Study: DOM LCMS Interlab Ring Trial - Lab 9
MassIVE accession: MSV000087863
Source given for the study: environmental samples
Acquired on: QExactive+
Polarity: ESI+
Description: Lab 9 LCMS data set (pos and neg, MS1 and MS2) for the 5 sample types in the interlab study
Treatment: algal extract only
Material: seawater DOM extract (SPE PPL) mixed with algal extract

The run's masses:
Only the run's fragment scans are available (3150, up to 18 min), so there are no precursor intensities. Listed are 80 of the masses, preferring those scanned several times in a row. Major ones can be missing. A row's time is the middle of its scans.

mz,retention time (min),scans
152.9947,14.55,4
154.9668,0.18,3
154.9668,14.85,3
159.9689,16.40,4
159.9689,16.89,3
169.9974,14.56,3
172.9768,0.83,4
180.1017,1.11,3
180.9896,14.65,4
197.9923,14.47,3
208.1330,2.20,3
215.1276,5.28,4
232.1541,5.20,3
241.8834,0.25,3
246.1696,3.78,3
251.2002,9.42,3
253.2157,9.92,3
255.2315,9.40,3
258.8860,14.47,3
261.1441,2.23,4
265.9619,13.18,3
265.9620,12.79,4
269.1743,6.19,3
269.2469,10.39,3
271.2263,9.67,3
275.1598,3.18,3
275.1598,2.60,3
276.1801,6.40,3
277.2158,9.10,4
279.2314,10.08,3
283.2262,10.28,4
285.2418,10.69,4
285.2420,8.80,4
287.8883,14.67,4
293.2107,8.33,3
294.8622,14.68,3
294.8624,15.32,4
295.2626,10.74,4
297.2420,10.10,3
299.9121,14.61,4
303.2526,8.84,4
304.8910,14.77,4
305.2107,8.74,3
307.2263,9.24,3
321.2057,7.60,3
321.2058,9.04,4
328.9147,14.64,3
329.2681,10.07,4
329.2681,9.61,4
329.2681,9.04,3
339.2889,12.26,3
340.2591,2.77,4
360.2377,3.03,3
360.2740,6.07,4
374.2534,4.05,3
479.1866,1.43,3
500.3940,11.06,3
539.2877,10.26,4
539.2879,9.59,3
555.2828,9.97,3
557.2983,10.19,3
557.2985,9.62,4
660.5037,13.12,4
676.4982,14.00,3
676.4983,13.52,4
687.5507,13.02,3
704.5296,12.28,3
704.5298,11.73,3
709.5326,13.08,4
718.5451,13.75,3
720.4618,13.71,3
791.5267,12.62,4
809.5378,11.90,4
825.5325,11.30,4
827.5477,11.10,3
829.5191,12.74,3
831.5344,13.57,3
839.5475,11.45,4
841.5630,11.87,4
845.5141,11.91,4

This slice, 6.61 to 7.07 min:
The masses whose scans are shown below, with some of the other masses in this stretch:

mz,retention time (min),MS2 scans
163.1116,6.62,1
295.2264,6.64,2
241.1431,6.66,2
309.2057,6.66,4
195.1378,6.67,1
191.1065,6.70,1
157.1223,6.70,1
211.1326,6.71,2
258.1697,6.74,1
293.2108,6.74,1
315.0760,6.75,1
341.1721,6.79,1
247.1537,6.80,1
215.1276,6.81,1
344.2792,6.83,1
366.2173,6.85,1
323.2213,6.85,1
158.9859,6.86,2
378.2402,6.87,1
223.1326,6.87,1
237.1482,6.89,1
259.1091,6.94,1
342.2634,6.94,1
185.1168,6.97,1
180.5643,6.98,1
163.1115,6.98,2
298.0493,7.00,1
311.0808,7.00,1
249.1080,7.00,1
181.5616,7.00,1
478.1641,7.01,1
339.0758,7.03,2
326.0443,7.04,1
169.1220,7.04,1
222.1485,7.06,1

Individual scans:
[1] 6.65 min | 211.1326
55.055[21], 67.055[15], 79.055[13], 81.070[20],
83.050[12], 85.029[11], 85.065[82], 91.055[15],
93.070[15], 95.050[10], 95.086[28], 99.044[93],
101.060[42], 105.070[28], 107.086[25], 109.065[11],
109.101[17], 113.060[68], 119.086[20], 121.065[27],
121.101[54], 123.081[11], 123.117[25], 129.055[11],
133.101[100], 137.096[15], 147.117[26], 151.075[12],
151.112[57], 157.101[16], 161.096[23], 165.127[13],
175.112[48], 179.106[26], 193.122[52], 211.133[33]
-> Ion formula C12H19O3+; adduct and structure open.
Assigned peaks: 55.055 = C4H7+ | 67.055 = C5H7+ | 79.055 = C6H7+ | 81.070 = C6H9+ | 83.050 = C5H7O+ | 85.029 = C4H5O2+ | 85.065 = C5H9O+ | 91.055 = C7H7+ | 93.070 = C7H9+ | 95.050 = C6H7O+ | 95.086 = C7H11+ | 99.044 = C5H7O2+ | 101.060 = C5H9O2+ | 105.070 = C8H9+ | 107.086 = C8H11+ | 109.065 = C7H9O+ | 109.101 = C8H13+ | 113.060 = C6H9O2+ loss of C6H10O | 119.086 = C9H11+ loss of C3H8O3 | 121.065 = C8H9O+ loss of C4H10O2 | 121.101 = C9H13+ loss of C3H6O3 | 123.081 = C8H11O+ loss of C4H8O2 | 123.117 = C9H15+ loss of C3H4O3 | 129.055 = C6H9O3+ loss of C6H10 | 133.101 = C10H13+ loss of C2H6O3 | 137.096 = C9H13O+ loss of C3H6O2 | 147.117 = C11H15+ loss of CH2O2 + H2O | 151.075 = C9H11O2+ loss of C3H8O | 151.112 = C10H15O+ loss of C2H4O2 | 157.101 = C12H13+ loss of 3 H2O | 161.096 = C11H13O+ | 165.127 = C11H17O+ loss of CH2O2 | 175.112 = C12H15O+ loss of 2 H2O | 179.106 = C11H15O2+ loss of CH4O | 193.122 = C12H17O2+ loss of H2O | 211.133 = C12H19O3+ (precursor)

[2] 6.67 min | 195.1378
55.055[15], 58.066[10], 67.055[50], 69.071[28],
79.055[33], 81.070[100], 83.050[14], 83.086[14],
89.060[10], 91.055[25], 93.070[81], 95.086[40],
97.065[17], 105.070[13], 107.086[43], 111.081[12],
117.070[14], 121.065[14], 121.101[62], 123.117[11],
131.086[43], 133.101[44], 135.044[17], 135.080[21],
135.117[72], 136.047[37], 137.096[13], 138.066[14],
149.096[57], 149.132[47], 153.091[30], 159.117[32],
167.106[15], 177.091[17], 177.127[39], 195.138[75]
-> Ion formula C12H19O2+; adduct and structure open.
Assigned peaks: 55.055 = C4H7+ | 67.055 = C5H7+ | 69.071 = C5H9+ | 79.055 = C6H7+ | 81.070 = C6H9+ | 83.050 = C5H7O+ | 83.086 = C6H11+ | 91.055 = C7H7+ | 93.070 = C7H9+ | 95.086 = C7H11+ | 97.065 = C6H9O+ loss of C6H10O | 105.070 = C8H9+ loss of C4H10O2 | 107.086 = C8H11+ loss of C4H8O2 | 111.081 = C7H11O+ loss of C5H8O | 117.070 = C9H9+ | 121.065 = C8H9O+ loss of C4H10O | 121.101 = C9H13+ loss of C3H6O2 | 123.117 = C9H15+ loss of C3H4O2 | 131.086 = C10H11+ | 133.101 = C10H13+ loss of C2H6O2 | 135.080 = C9H11O+ loss of C3H8O | 135.117 = C10H15+ loss of C2H4O2 | 137.096 = C9H13O+ loss of C3H6O | 149.096 = C10H13O+ loss of C2H6O | 149.132 = C11H17+ loss of CH2O2 | 153.091 = C9H13O2+ loss of C3H6 | 159.117 = C12H15+ loss of 2 H2O | 167.106 = C10H15O2+ loss of C2H4 | 177.127 = C12H17O+ loss of H2O | 195.138 = C12H19O2+ (precursor)

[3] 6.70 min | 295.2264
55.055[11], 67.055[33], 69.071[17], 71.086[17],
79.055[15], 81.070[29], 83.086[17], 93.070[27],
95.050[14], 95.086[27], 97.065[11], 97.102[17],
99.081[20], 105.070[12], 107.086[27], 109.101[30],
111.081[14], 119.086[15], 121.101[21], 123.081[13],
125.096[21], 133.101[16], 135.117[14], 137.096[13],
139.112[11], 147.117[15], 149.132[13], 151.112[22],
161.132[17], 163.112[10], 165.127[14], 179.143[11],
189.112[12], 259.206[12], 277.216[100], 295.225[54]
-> C18H30O3, seen as [M+H]+: FA 18:3;O.
Assigned peaks: 67.055 = C5H7+ | 69.071 = C5H9+ | 71.086 = C5H11+ | 79.055 = C6H7+ | 81.070 = C6H9+ | 83.086 = C6H11+ | 93.070 = C7H9+ | 95.050 = C6H7O+ | 95.086 = C7H11+ | 97.065 = C6H9O+ | 97.102 = C7H13+ | 99.081 = C6H11O+ | 105.070 = C8H9+ | 107.086 = C8H11+ | 109.101 = C8H13+ | 111.081 = C7H11O+ | 119.086 = C9H11+ | 121.101 = C9H13+ | 123.081 = C8H11O+ | 125.096 = C8H13O+ | 133.101 = C10H13+ | 135.117 = C10H15+ | 137.096 = C9H13O+ | 147.117 = C11H15+ | 149.132 = C11H17+ | 151.112 = C10H15O+ | 161.132 = C12H17+ | 163.112 = C11H15O+ | 165.127 = C11H17O+ | 179.143 = C12H19O+ | 259.206 = C18H27O+ loss of 2 H2O | 277.216 = C18H29O2+ loss of H2O | 295.225 = C18H31O3+ (precursor)

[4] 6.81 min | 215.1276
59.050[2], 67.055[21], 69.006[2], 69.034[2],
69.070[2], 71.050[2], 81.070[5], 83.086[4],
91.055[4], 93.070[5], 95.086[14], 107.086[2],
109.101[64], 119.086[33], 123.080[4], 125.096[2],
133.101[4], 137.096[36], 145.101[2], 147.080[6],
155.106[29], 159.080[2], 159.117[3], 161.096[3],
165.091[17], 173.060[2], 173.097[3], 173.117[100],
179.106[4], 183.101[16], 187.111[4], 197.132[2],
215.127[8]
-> C11H19O4+; most likely C11H18O4 as [M+H]+. No structure assigned.
Assigned peaks: 67.055 = C5H7+ | 81.070 = C6H9+ | 83.086 = C6H11+ | 91.055 = C7H7+ | 93.070 = C7H9+ | 95.086 = C7H11+ | 109.101 = C8H13+ | 119.086 = C9H11+ | 133.101 = C10H13+ | 137.096 = C9H13O+ loss of C2H6O3 | 147.080 = C10H11O+ | 155.106 = C9H15O2+ loss of C2H4O2 | 165.091 = C10H13O2+ | 173.117 = C9H17O3+ loss of C2H2O | 179.106 = C11H15O2+ loss of 2 H2O | 183.101 = C10H15O3+ loss of CH4O | 215.127 = C11H19O4+ (precursor)

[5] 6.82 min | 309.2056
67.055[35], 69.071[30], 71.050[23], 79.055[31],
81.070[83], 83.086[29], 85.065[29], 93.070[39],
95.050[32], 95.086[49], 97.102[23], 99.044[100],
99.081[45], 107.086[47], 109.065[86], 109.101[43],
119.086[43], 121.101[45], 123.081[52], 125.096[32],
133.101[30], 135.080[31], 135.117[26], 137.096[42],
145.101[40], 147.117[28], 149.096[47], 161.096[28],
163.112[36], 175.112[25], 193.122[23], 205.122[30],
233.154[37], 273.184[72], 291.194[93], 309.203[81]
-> Neutral losses: 2 H2O to 273.184. By mass alone: 163.112 C11H15O+, 161.096 C11H13O+, 149.096 C10H13O+, 147.117 C11H15+, 145.101 C11H13+, 137.096 C9H13O+, 135.080 C9H11O+, 125.096 C8H13O+, 123.081 C8H11O+, 121.101 C9H13+, 119.086 C9H11+, 109.101 C8H13+, 109.065 C7H9O+, 107.086 C8H11+, 99.081 C6H11O+, 99.044 C5H7O2+, 97.102 C7H13+, 95.086 C7H11+, 95.050 C6H7O+, 93.070 C7H9+, 85.065 C5H9O+, 83.086 C6H11+, 81.070 C6H9+, 79.055 C6H7+, 71.050 C4H7O+.

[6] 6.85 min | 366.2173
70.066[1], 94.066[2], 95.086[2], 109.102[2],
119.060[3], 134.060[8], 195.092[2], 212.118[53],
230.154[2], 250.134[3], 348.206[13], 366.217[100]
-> C22H28N3O2+; most likely C22H27N3O2 as [M+H]+. No structure assigned.
Assigned peaks: 94.066 = C6H8N+ | 119.060 = C7H7N2+ | 134.060 = C8H8NO+ | 212.118 = C13H14N3+ | 250.134 = C16H16N3+ | 366.217 = C22H28N3O2+ (precursor)

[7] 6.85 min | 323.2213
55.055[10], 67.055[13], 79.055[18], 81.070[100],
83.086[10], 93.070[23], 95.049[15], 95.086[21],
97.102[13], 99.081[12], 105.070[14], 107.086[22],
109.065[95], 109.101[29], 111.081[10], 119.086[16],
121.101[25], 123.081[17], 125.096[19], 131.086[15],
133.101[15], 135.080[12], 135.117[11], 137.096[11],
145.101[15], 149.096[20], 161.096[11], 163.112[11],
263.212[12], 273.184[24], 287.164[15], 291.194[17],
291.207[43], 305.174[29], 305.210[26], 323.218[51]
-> By mass alone: 163.112 C11H15O+, 161.096 C11H13O+, 149.096 C10H13O+, 145.101 C11H13+, 137.096 C9H13O+, 135.117 C10H15+, 135.080 C9H11O+, 133.101 C10H13+, 131.086 C10H11+, 125.096 C8H13O+, 123.081 C8H11O+, 121.101 C9H13+, 119.086 C9H11+, 111.081 C7H11O+, 109.101 C8H13+, 109.065 C7H9O+, 107.086 C8H11+, 105.070 C8H9+, 99.081 C6H11O+, 97.102 C7H13+, 95.086 C7H11+, 95.049 C6H7O+, 93.070 C7H9+, 83.086 C6H11+, 81.070 C6H9+, 79.055 C6H7+.

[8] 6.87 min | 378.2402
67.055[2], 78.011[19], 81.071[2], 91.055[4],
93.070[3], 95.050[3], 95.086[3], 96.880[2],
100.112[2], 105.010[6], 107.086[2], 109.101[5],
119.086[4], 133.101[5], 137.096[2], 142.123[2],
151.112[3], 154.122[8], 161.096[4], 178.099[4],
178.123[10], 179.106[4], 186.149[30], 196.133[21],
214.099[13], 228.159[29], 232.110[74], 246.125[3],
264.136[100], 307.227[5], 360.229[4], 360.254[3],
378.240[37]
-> Formula candidates: C18H37NO5P+, score 0.83; C19H37ClNO4+, score 0.12. The first would be C18H36NO5P as [M+H]+. If C18H37NO5P+: fragments: 264.136 C11H23NO4P+, 232.110 C10H19NO3P+, 196.133 C11H18NO2+, 186.149 C10H20NO2+, 179.106 C11H15O2+, 178.123 C11H16NO+, 154.122 C9H16NO+, 133.101 C10H13+, 109.101 C8H13+.

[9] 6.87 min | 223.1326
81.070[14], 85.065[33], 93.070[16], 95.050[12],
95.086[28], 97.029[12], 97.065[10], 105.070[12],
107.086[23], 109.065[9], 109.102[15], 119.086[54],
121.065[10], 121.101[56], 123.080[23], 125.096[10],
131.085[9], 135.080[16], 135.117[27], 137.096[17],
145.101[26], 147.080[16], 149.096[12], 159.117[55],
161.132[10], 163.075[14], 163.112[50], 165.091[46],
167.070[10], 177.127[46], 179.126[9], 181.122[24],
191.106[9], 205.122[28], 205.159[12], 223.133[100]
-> C13H19O3+; most likely C13H18O3 as [M+H]+. No structure assigned.
Assigned peaks: 81.070 = C6H9+ | 85.065 = C5H9O+ | 93.070 = C7H9+ | 95.050 = C6H7O+ | 95.086 = C7H11+ | 97.029 = C5H5O2+ | 97.065 = C6H9O+ | 105.070 = C8H9+ | 107.086 = C8H11+ | 109.065 = C7H9O+ | 109.102 = C8H13+ | 119.086 = C9H11+ | 121.065 = C8H9O+ | 121.101 = C9H13+ | 123.080 = C8H11O+ | 125.096 = C8H13O+ loss of C5H6O2 | 131.085 = C10H11+ loss of C3H8O3 | 135.080 = C9H11O+ loss of C4H8O2 | 135.117 = C10H15+ loss of C3H4O3 | 137.096 = C9H13O+ loss of C4H6O2 | 145.101 = C11H13+ loss of C2H6O3 | 147.080 = C10H11O+ loss of C3H8O2 | 149.096 = C10H13O+ loss of C3H6O2 | 159.117 = C12H15+ loss of CH2O2 + H2O | 161.132 = C12H17+ loss of CH2O3 | 163.075 = C10H11O2+ loss of C3H8O | 163.112 = C11H15O+ loss of C2H4O2 | 165.091 = C10H13O2+ loss of C3H6O | 167.070 = C9H11O3+ loss of C4H8 | 177.127 = C12H17O+ loss of CH2O2 | 181.122 = C11H17O2+ loss of C2H2O | 191.106 = C12H15O2+ loss of CH4O | 205.122 = C13H17O2+ loss of H2O | 223.133 = C13H19O3+ (precursor)
Possible structures for C13H18O3 [M+H]+ (probability): CC(=O)C=CC12OC1(C)C(=O)CCC2(C)C, p=0.15 | Heteroplexisolide E, CC(=O)CCC=C1CC(C=C(C)C)OC1=O, p=0.12 | Annuionone B, CC(=O)C=CC1C2(C)COC1(C)CC(=O)C2, p=0.07 | CC(=O)C=CCC=CCC1OC(=O)CC1C (in silico), p=0.03 | none of these, p=0.63

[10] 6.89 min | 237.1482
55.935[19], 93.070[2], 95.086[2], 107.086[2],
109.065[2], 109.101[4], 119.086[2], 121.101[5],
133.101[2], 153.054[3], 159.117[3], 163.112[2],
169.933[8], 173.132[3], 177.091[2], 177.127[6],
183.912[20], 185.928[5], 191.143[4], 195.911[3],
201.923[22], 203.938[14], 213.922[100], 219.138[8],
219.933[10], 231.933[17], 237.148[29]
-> Ion formula C14H21O3+; adduct and structure open. A better scan would help confirm this. Much of the strong signal is not assigned to this ion.

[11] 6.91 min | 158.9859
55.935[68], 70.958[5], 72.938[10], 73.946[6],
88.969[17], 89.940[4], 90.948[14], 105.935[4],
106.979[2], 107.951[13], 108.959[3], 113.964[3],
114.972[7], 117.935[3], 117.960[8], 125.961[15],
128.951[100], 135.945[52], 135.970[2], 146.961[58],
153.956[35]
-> Reads as inorganic or metal-containing ion.

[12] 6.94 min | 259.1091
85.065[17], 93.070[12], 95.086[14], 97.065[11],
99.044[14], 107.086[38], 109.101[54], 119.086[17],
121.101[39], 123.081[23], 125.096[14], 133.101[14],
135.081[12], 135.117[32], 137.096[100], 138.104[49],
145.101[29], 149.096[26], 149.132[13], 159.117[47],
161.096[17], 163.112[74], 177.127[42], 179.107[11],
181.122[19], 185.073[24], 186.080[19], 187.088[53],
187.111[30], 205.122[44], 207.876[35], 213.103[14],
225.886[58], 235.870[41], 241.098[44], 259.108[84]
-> Neutral losses: H2O to 241.098. By mass alone: 163.112 C11H15O+, 161.096 C11H13O+, 159.117 C12H15+, 149.096 C10H13O+, 145.101 C11H13+, 137.096 C9H13O+, 135.117 C10H15+, 135.081 C9H11O+, 133.101 C10H13+, 125.096 C8H13O+, 123.081 C8H11O+, 121.101 C9H13+, 119.086 C9H11+, 109.101 C8H13+, 107.086 C8H11+, 99.044 C5H7O2+, 97.065 C6H9O+, 95.086 C7H11+, 93.070 C7H9+, 85.065 C5H9O+.

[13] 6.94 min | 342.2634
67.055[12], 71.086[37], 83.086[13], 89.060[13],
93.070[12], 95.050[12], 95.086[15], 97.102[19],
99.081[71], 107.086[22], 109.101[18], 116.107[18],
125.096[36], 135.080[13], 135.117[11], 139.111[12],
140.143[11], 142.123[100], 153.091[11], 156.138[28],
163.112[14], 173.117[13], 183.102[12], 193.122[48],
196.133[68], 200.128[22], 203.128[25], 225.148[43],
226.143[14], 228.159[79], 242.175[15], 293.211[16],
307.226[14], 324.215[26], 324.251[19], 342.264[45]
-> Tentative composition C19H36NO4+.
Assigned peaks: 67.055 = C5H7+ | 71.086 = C5H11+ | 83.086 = C6H11+ | 93.070 = C7H9+ | 95.050 = C6H7O+ | 95.086 = C7H11+ | 97.102 = C7H13+ | 99.081 = C6H11O+ | 107.086 = C8H11+ | 109.101 = C8H13+ | 116.107 = C6H14NO+ | 125.096 = C8H13O+ | 135.080 = C9H11O+ | 135.117 = C10H15+ | 139.111 = C9H15O+ | 140.143 = C9H18N+ | 142.123 = C8H16NO+ | 153.091 = C9H13O2+ | 156.138 = C9H18NO+ | 163.112 = C11H15O+ | 173.117 = C9H17O3+ | 183.102 = C10H15O3+ | 196.133 = C11H18NO2+ | 200.128 = C10H18NO3+ | 203.128 = C10H19O4+ | 225.148 = C13H21O3+ | 226.143 = C12H20NO3+ | 228.159 = C12H22NO3+ | 242.175 = C13H24NO3+ | 293.211 = C18H29O3+ | 342.264 = C19H36NO4+ (precursor)

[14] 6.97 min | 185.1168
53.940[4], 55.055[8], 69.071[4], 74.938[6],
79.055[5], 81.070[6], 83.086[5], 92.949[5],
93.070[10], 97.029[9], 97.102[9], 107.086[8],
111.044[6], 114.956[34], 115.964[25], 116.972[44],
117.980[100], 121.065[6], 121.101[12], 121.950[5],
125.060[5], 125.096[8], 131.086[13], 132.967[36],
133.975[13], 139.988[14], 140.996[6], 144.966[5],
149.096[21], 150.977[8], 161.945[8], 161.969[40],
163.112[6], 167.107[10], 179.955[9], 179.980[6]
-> C10H17O3+; most likely C10H16O3 as [M+H]+. No structure assigned. Much of the strong signal is not assigned to this ion.

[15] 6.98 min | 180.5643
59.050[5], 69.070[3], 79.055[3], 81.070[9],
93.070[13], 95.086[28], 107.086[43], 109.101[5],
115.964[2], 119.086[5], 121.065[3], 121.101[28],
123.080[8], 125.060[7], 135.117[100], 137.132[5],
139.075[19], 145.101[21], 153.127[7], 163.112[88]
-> Unknown.

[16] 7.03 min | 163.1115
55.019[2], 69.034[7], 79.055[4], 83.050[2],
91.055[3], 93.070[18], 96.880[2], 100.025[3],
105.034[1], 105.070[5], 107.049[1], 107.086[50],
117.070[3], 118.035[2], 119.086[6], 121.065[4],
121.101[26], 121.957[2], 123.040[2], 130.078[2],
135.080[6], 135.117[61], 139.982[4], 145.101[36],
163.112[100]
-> Ion formula C11H15O+; adduct and structure open.
Assigned peaks: 69.034 = C4H5O+ loss of C7H10 | 79.055 = C6H7+ loss of C5H8O | 91.055 = C7H7+ loss of C4H8O | 93.070 = C7H9+ loss of C4H6O | 105.070 = C8H9+ loss of C3H6O | 107.086 = C8H11+ loss of C3H4O | 117.070 = C9H9+ loss of C2H6O | 119.086 = C9H11+ loss of C2H4O | 121.065 = C8H9O+ loss of C3H6 | 121.101 = C9H13+ loss of C2H2O | 135.080 = C9H11O+ loss of C2H4 | 135.117 = C10H15+ loss of CO | 145.101 = C11H13+ loss of H2O | 163.112 = C11H15O+ (precursor)

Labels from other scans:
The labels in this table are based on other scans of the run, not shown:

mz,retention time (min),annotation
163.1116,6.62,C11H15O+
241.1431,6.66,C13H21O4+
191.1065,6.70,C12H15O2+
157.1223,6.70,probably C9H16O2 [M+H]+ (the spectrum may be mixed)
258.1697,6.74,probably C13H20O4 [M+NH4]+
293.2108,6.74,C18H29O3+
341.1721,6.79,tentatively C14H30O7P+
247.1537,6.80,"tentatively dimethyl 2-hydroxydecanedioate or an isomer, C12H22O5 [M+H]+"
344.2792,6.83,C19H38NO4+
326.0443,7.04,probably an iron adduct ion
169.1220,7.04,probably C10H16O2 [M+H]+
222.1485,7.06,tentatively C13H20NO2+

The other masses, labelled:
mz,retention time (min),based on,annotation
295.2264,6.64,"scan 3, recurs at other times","putatively FA 18:3;O, C18H30O3 [M+H]+ (perhaps background, or a peak's tail)"
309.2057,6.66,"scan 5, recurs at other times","unknown (perhaps background, or a peak's tail)"
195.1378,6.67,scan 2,C12H19O2+
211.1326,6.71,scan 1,C12H19O3+
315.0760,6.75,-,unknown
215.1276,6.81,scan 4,probably C11H18O4 [M+H]+
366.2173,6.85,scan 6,probably C22H27N3O2 [M+H]+
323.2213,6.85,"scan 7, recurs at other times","unknown (perhaps background, or a peak's tail)"
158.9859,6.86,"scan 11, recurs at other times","probably an inorganic or metal-containing ion (perhaps background, or a peak's tail)"
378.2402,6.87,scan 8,unknown
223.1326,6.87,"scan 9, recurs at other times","probably C13H18O3 [M+H]+ (perhaps background, or a peak's tail)"
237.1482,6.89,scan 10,probably C14H21O3+ (the spectrum may be mixed)
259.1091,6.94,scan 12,unknown
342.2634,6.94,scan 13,tentatively C19H36NO4+
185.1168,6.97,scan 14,probably C10H16O3 [M+H]+ (the spectrum may be mixed)
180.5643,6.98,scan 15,unknown
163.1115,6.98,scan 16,C11H15O+
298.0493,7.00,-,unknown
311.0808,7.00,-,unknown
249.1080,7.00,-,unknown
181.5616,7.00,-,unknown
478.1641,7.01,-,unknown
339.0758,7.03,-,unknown